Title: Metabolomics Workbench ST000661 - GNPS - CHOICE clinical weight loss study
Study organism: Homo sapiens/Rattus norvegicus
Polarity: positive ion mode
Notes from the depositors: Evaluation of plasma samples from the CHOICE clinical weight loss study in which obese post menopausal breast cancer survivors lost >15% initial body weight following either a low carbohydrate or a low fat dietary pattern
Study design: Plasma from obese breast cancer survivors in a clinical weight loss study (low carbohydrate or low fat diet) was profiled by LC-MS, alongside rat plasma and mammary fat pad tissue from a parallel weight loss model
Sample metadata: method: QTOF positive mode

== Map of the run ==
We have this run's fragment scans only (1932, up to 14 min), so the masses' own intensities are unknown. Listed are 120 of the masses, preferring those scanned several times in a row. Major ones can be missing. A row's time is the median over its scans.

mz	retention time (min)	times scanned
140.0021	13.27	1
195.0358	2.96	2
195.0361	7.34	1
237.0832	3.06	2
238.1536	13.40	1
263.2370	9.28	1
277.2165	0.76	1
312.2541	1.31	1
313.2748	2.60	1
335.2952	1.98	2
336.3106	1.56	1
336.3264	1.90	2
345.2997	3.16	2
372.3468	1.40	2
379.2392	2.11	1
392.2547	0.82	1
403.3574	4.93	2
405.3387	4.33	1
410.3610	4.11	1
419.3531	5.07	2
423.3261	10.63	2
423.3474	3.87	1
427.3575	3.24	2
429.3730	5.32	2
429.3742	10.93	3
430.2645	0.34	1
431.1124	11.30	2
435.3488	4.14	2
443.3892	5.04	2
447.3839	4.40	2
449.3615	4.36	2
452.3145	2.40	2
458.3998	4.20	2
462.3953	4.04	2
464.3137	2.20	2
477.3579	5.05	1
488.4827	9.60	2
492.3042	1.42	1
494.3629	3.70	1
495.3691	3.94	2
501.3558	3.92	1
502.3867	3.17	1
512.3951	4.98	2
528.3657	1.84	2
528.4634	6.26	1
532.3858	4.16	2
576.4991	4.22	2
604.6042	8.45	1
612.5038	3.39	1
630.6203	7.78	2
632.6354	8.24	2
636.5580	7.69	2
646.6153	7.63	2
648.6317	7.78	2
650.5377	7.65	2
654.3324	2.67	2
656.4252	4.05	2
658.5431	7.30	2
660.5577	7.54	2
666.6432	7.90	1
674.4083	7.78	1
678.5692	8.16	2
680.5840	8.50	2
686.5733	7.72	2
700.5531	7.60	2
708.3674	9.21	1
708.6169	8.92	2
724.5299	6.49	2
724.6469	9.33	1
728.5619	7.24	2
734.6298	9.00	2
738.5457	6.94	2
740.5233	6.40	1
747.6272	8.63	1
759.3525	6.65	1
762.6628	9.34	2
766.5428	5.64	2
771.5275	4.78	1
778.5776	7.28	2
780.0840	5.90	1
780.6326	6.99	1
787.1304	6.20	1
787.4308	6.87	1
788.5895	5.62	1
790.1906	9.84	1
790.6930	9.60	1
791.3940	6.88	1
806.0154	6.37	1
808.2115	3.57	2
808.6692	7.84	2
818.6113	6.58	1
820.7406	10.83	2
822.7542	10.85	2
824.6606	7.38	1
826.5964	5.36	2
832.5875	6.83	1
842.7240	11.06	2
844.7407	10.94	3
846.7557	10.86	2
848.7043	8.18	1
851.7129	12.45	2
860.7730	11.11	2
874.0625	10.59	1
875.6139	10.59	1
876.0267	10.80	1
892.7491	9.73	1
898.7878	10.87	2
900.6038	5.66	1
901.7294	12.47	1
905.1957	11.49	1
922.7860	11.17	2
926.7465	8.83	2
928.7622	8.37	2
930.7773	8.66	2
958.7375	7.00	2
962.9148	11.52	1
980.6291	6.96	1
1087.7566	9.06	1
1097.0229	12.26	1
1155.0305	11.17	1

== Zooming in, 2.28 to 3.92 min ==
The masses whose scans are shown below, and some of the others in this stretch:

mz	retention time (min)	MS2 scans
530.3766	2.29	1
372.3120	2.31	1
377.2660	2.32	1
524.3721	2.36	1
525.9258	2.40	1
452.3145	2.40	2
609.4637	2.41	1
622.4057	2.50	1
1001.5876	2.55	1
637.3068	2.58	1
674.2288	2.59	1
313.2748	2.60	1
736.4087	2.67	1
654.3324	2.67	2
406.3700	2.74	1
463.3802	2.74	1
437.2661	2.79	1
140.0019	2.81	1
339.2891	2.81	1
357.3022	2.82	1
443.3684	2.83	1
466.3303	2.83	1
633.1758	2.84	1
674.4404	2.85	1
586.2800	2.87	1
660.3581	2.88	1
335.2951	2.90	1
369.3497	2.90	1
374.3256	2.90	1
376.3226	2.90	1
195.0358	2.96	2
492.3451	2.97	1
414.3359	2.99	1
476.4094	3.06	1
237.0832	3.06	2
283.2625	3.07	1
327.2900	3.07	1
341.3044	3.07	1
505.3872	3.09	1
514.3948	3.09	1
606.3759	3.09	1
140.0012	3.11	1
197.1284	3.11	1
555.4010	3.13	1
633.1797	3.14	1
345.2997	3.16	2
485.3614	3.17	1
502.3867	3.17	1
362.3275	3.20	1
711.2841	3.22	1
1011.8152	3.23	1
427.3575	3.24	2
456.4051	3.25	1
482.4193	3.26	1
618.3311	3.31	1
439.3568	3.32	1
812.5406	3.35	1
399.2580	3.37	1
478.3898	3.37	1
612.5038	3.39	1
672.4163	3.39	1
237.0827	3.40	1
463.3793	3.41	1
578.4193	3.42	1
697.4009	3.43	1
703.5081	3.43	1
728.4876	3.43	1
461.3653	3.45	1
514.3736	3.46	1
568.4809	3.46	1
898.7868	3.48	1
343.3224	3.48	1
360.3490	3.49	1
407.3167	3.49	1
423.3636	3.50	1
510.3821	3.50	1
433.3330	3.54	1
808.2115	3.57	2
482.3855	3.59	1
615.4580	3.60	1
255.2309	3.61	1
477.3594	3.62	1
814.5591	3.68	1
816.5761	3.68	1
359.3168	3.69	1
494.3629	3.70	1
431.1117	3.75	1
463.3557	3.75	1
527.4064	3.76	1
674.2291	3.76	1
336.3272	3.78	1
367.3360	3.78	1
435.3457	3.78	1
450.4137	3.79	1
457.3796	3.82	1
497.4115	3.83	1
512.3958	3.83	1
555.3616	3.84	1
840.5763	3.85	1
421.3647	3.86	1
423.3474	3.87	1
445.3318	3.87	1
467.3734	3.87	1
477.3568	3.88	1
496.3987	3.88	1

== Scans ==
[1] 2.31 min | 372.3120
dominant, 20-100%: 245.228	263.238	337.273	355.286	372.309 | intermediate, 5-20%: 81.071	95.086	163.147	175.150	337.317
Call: Ion formula C21H42NO4+; adduct and structure open. Class: Fatty Acyls.
Peak formulas, by exact mass: 81.071: C6H9+ | 95.086: C7H11+ | 245.228: C18H29+ | 263.238: C18H31O+ | 337.273: C21H37O3+ loss of H2O + NH3 | 355.286: C21H39O4+ loss of NH3 | 372.309: C21H42NO4+ precursor

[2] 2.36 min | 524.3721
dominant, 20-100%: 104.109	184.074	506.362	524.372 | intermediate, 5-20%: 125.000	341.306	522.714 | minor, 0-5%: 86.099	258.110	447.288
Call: Fragments are those of a lysophosphatidylcholine. Mass fits LPC 18:0, C26H54NO7P, as [M+H]+.
Peak formulas, by exact mass: 125.000: C2H6O4P+ | 184.074: C5H15NO4P+ | 258.110: C8H21NO6P+ | 341.306: C21H41O3+ loss of C5H14NO4P | 447.288: C23H44O6P+ | 506.362: C26H53NO6P+ loss of H2O | 524.372: C26H55NO7P+ precursor

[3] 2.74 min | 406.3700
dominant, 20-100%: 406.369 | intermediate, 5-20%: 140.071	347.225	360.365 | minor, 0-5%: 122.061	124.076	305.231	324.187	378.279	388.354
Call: Losses from the precursor: CH2O2 to 360.365. By mass alone: 124.076 C7H10NO+, 122.061 C7H8NO+. Formula: undetermined. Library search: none.

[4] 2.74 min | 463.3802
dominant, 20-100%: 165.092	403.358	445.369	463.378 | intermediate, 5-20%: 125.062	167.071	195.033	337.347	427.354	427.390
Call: Ion formula C29H51O4+; adduct and structure open.
Peak formulas, by exact mass: 165.092: C10H13O2+ | 167.071: C9H11O3+ | 337.347: C23H45O+ loss of C6H6O3 | 403.358: C27H47O2+ loss of C2H4O2 | 445.369: C29H49O3+ loss of H2O | 463.378: C29H51O4+ precursor
Candidates for C29H50O4 [M+H]+, with the chance of each: Alpha-Tocospiro A, CC(=O)C1(O)C(C)=C(C)C(=O)C12CCC(C)(CCCC(C)CCCC(C)CCCC(C)C)O2, p=0.05 | Cc1c(C)c2c(c(C)c1O)CCC(C)(CCCC(C)CC(O)CC(C)CCCC(C)(C)O)O2, p=0.05 | Cc1c(C)c2c(c(C)c1O)CC(OO)C(C)(CCCC(C)CCCC(C)CCCC(C)C)O2, p=0.04 | none of these, p=0.86

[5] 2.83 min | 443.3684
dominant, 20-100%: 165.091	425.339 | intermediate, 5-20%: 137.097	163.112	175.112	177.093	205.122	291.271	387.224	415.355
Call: By mass alone: 137.097 C9H13O+. Formula: undetermined. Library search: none.

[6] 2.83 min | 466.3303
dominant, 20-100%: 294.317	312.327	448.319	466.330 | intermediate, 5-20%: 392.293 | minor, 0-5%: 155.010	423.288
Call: Ion formula C23H49NO6P+; adduct and structure open. Class: Glycerophospholipids.
Peak formulas, by exact mass: 155.010: C3H8O5P+ | 294.317: C20H40N+ loss of C3H9O6P | 312.327: C20H42NO+ loss of C3H7O5P | 392.293: C20H43NO4P+ loss of C3H6O2 | 423.288: C21H44O6P+ loss of C2H5N | 448.319: C23H47NO5P+ loss of H2O | 466.330: C23H49NO6P+ precursor

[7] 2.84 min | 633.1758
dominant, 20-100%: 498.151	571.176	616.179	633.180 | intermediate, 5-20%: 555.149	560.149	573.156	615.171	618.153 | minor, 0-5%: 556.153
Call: Ion C30H27ClFN8O5+; neutral C30H26ClFN8O5, RDBE 21; structure open.
Peak formulas, by exact mass: 555.149: C28H21ClFN8O2+ loss of C2H6O3 | 573.156: C28H23ClFN8O3+ loss of C2H4O2 | 615.171: C30H25ClFN8O4+ loss of H2O | 616.179: C30H26ClFN8O4+• | 618.153: C29H24ClFN8O5+• | 633.180: C30H27ClFN8O5+ precursor

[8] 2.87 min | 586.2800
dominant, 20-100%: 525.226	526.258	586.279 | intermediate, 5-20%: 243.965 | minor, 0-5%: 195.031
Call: Losses from the precursor: C2H4O2 to 526.258. Tentative formulas, best first: C28H45NO10P+, score 0.20. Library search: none.

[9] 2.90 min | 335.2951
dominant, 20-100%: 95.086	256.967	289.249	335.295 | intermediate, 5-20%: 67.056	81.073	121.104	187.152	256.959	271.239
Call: Best ion formula, uncertain: C22H39O2+.

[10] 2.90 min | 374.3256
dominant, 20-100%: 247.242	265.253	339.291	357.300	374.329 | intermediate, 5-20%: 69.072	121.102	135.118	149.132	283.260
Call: Lipid MG 18:1 (C21H40O4, [M+NH4]+); chains and positions are not fixed.
Peak formulas, by exact mass: 121.102: C9H13+ | 135.118: C10H15+ | 149.132: C11H17+ | 247.242: C18H31+ | 265.253: C18H33O+ | 339.291: C21H39O3+ loss of H2O + NH3 | 357.300: C21H41O4+ loss of NH3 | 374.329: C21H44NO4+ precursor

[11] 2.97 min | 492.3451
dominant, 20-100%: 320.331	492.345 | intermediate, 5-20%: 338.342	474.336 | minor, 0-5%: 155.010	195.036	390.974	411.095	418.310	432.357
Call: Ion formula C25H51NO6P+; adduct and structure open.
Peak formulas, by exact mass: 155.010: C3H8O5P+ | 320.331: C22H42N+ loss of C3H9O6P | 338.342: C22H44NO+ loss of C3H7O5P | 418.310: C22H45NO4P+ loss of C3H6O2 | 474.336: C25H49NO5P+ loss of H2O | 492.345: C25H51NO6P+ precursor

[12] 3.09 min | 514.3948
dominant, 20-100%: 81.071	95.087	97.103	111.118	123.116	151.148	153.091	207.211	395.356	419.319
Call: By mass alone: 151.148 C11H19+. Formula: undetermined. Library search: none.

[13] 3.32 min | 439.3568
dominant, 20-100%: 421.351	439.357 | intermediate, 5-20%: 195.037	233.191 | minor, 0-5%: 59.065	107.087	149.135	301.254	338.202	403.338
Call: Best ion formula, uncertain: C30H47O2+. A better scan would help confirm this.

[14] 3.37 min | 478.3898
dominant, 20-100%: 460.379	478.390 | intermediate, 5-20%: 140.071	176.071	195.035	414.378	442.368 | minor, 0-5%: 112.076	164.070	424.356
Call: Ion formula C29H52NO4+; adduct and structure open.
Peak formulas, by exact mass: 112.076: C6H10NO+ | 140.071: C7H10NO2+ | 164.070: C9H10NO2+ | 176.071: C10H10NO2+ | 442.368: C29H48NO2+ loss of 2 H2O | 460.379: C29H50NO3+ loss of H2O | 478.390: C29H52NO4+ precursor

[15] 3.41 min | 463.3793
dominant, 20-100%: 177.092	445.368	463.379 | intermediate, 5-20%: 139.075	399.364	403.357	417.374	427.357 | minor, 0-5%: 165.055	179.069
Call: Ion formula C29H51O4+; adduct and structure open.
Peak formulas, by exact mass: 139.075: C8H11O2+ | 177.092: C11H13O2+ | 399.364: C28H47O+ loss of CH2O2 + H2O | 403.357: C27H47O2+ loss of C2H4O2 | 417.374: C28H49O2+ loss of CH2O2 | 427.357: C29H47O2+ loss of 2 H2O | 445.368: C29H49O3+ loss of H2O | 463.379: C29H51O4+ precursor

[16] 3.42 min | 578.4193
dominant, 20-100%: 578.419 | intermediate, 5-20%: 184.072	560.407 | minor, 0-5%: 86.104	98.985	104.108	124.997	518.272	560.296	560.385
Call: Ion formula C30H61NO7P+; adduct and structure open. A better scan would help confirm this.

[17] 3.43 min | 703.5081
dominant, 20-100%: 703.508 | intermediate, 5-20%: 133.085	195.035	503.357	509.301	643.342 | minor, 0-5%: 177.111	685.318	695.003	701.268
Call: Formula: undetermined. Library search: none.

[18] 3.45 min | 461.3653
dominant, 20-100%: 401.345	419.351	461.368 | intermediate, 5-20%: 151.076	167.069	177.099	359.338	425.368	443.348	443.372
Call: Losses from the precursor: C2H4O2 to 401.345. By mass alone: 151.076 C9H11O2+. Formula: undetermined. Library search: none.

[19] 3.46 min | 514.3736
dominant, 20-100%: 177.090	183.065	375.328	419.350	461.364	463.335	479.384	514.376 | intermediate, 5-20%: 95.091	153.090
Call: Best ion formula, uncertain: C28H52NO7+. A better scan would help confirm this.

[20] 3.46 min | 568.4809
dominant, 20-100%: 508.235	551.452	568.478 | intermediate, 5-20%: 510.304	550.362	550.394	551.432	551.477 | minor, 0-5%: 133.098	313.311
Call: By mass alone: 133.098 C5H13N2O2+. Formula: undetermined. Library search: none.

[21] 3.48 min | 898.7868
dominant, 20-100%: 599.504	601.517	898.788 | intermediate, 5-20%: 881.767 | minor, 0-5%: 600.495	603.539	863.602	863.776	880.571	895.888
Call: Best ion formula, uncertain: C55H105NNaO6+. This ion alone may not settle the call.
Peak formulas, by exact mass: 599.504: C37H68NaO4+ | 601.517: C37H70NaO4+ | 603.539: C39H71O4+ | 898.788: C55H105NNaO6+ precursor

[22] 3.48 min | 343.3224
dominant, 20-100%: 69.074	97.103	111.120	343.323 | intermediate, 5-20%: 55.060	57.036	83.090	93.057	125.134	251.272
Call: Best ion formula, uncertain: C21H43O3+. A better scan would help confirm this. Some main peaks are unassigned, so the spectrum may be mixed.

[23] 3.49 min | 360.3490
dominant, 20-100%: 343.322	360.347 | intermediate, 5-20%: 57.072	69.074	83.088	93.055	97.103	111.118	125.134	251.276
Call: Best ion formula, uncertain: C21H46NO3+. This ion alone may not settle the call.
Peak formulas, by exact mass: 93.055: C3H9O3+ | 111.118: C8H15+ | 343.322: C21H43O3+ loss of NH3 | 360.347: C21H46NO3+ precursor

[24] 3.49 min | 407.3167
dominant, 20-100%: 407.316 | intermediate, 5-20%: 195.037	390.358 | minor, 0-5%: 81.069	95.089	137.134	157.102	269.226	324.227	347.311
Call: Best ion formula, uncertain: C25H43O4+.

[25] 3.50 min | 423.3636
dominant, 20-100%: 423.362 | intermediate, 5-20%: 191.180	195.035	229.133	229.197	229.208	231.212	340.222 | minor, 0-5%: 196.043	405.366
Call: Best ion formula, uncertain: C30H47O+. A better scan would help confirm this.

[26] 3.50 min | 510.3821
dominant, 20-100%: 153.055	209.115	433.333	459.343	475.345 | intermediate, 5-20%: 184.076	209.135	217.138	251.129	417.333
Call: Best ion formula, uncertain: C29H52NO6+. A better scan would help confirm this.
Peak formulas, by exact mass: 153.055: C8H9O3+ | 184.076: C12H10NO+ | 251.129: C14H19O4+ | 433.333: C27H45O4+ loss of C2H7NO2 | 475.345: C29H47O5+ loss of H2O + NH3
Candidates for C29H51NO6 [M+H]+, with the chance of each: CCCCCCCCCCCCCCCCCC1(C)OC(=O)C(CN2C(=O)CCC2C(=O)OC)C1O, p=0.28 | none of these, p=0.72

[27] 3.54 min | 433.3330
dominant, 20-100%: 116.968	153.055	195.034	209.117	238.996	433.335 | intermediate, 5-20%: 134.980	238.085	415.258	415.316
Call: Best ion formula, uncertain: C27H45O4+.

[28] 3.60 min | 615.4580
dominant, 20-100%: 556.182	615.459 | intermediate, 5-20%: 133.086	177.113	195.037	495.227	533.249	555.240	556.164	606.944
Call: By mass alone: 133.086 C6H13O3+. Often a marker: 133.086 (polyethylene glycol unit); isomers are possible. Formula: undetermined. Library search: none.

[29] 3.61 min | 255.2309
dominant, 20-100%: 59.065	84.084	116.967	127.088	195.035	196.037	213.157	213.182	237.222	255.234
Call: Formula: undetermined. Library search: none.

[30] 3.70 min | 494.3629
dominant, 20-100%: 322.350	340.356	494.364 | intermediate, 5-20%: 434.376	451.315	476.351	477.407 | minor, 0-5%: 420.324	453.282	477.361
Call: Best ion formula, uncertain: C25H53NO6P+. A better scan would help confirm this.

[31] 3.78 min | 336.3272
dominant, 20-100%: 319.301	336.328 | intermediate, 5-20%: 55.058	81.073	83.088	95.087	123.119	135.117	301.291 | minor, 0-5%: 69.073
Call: Ion formula C22H42NO+; adduct and structure open.
Peak formulas, by exact mass: 135.117: C10H15+ | 301.291: C22H37+ loss of H2O + NH3 | 319.301: C22H39O+ loss of NH3 | 336.328: C22H42NO+ precursor

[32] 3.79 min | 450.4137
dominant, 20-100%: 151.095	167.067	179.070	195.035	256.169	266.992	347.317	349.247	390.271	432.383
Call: Formula: undetermined. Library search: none.

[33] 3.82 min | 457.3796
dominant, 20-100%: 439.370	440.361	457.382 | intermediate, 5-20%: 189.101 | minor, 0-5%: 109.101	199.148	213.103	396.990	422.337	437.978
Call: Best ion formula, uncertain: C29H49N2O2+.
Peak formulas, by exact mass: 439.370: C29H47N2O+ loss of H2O | 457.382: C29H49N2O2+ precursor

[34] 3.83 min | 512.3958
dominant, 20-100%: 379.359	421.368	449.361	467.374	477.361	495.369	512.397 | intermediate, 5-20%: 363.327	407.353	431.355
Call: Likely formula C29H50O6 ([M+NH4]+, ion C29H54NO6+).
Peak formulas, by exact mass: 363.327: C24H43O2+ loss of C5H11NO4 | 379.359: C25H47O2+ loss of C4H7NO4 | 407.353: C26H47O3+ loss of C3H7NO3 | 421.368: C27H49O3+ loss of C2H5NO3 | 431.355: C28H47O3+ | 467.374: C28H51O5+ loss of CH3NO | 477.361: C29H49O5+ loss of H2O + NH3 | 495.369: C29H51O6+ loss of NH3 | 512.397: C29H54NO6+ precursor

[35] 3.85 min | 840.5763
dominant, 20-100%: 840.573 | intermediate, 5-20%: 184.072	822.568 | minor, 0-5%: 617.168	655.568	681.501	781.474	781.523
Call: Likely formula C46H82NO10P ([M+H]+, ion C46H83NO10P+). Class: Glycerophospholipids. A better scan would help confirm this.
Peak formulas, by exact mass: 655.568: C43H75O4+ loss of C3H8NO6P | 681.501: C43H70O4P+ | 822.568: C46H81NO9P+ loss of H2O | 840.573: C46H83NO10P+ precursor
Candidates for C46H82NO10P [M+H]+, with the chance of each: CCC=CCC(O)C=CC1C2CC(OO2)C1CC=CCCCC(=O)OC(COCCCCCCCCC=CCCCCCCCC)COP(=O)([O-])OCC[N+](C)(C)C, p=0.08 | none of these, p=0.92

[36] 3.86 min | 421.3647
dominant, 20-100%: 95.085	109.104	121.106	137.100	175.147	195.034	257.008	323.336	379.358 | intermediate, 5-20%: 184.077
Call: By mass alone: 95.085 C7H11+. Formula: undetermined. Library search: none.

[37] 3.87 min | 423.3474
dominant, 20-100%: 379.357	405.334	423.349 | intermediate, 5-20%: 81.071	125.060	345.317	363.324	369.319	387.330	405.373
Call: Best ion formula, uncertain: C26H47O4+. A better scan would help confirm this.

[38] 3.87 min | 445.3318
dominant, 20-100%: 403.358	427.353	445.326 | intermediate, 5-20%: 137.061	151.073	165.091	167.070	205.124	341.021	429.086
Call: Best ion formula, uncertain: C26H46NaO4+. This ion alone may not settle the call.

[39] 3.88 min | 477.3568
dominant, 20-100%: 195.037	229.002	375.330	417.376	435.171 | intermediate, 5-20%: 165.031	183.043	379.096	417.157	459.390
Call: Best ion formula, uncertain: C29H49O5+. A better scan would help confirm this. Some main peaks are unassigned, so the spectrum may be mixed.

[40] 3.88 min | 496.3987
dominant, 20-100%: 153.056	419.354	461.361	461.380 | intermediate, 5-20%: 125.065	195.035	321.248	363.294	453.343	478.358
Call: Losses from the precursor: H2O + NH3 to 461.361. By mass alone: 153.056 C8H9O3+. Formula: undetermined. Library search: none.

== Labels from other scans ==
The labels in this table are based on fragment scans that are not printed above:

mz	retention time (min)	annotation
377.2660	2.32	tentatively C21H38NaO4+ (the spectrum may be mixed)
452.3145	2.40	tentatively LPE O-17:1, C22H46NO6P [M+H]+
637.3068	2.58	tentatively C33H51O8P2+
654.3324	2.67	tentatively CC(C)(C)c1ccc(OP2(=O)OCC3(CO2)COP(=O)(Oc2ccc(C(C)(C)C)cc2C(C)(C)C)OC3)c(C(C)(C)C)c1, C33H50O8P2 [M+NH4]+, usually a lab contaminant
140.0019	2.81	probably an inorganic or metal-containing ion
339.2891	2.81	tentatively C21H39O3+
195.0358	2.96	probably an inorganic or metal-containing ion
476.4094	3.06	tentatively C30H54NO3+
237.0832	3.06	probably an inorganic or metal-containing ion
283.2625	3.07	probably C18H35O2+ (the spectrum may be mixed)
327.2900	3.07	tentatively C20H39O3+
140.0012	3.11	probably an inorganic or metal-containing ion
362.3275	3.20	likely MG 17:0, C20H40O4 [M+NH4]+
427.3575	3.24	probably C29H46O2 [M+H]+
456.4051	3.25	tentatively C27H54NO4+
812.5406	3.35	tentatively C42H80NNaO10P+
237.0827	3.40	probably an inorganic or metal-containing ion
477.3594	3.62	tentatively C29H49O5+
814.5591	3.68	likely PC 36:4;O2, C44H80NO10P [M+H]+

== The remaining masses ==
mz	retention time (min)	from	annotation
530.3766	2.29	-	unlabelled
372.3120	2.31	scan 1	C21H42NO4+
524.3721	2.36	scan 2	LPC 18:0, C26H54NO7P [M+H]+
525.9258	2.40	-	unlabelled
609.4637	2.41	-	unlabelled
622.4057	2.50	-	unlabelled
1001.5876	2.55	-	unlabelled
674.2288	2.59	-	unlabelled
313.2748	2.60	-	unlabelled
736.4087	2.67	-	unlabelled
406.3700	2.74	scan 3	unlabelled
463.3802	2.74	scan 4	C29H51O4+
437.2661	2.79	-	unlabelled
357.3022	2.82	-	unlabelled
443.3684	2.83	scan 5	unlabelled
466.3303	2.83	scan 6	C23H49NO6P+
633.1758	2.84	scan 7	C30H27ClFN8O5+
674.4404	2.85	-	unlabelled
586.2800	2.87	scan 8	unlabelled
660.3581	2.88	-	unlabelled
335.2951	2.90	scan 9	tentatively C22H39O2+
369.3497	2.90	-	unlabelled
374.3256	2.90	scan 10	MG 18:1, C21H40O4 [M+NH4]+
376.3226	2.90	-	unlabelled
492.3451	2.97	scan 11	C25H51NO6P+
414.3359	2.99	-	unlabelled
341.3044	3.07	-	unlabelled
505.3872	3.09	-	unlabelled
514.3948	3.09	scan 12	unlabelled
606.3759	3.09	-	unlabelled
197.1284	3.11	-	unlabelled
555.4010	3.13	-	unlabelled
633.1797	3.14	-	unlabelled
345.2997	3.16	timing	probably [M+H]+ of the molecule that gives 362.3275 (likely MG 17:0)
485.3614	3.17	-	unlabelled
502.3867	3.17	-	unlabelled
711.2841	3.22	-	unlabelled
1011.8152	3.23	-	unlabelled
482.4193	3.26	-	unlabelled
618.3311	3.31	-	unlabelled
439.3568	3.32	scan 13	tentatively C30H47O2+
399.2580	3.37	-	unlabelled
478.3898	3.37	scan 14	C29H52NO4+
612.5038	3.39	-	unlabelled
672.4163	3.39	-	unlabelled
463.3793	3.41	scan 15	C29H51O4+
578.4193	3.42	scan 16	probably C30H61NO7P+
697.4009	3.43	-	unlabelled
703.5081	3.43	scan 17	unlabelled
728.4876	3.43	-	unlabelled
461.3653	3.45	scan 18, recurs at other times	unlabelled (perhaps background, or a peak's tail)
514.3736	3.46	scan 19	tentatively C28H52NO7+
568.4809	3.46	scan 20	unlabelled
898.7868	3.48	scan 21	tentatively C55H105NNaO6+
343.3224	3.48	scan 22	tentatively C21H43O3+ (the spectrum may be mixed)
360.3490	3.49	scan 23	tentatively C21H46NO3+
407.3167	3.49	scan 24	tentatively C25H43O4+
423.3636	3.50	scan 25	tentatively C30H47O+
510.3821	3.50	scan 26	tentatively C29H52NO6+
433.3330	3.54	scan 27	tentatively C27H45O4+
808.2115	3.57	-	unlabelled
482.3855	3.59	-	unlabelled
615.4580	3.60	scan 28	unlabelled
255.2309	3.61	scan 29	unlabelled
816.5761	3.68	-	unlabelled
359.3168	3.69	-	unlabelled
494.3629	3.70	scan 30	tentatively C25H53NO6P+
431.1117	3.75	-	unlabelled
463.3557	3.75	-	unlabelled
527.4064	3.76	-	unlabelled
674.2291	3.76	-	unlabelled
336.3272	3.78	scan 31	C22H42NO+
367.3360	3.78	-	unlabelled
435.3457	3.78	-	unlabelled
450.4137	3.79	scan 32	unlabelled
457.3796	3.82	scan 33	tentatively C29H49N2O2+
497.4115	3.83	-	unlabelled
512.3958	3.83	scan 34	probably C29H50O6 [M+NH4]+
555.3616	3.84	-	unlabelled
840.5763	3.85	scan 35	probably C46H82NO10P [M+H]+
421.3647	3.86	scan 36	unlabelled
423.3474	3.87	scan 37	tentatively C26H47O4+
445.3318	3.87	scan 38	tentatively C26H46NaO4+
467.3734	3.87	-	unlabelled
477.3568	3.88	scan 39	tentatively C29H49O5+ (the spectrum may be mixed)
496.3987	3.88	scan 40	unlabelled

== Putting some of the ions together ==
- At 3.20 min, 2 masses probably come from one molecule, likely MG 17:0 (C20H40O4): 362.3275 [M+NH4]+ and 345.2997 [M+H]+.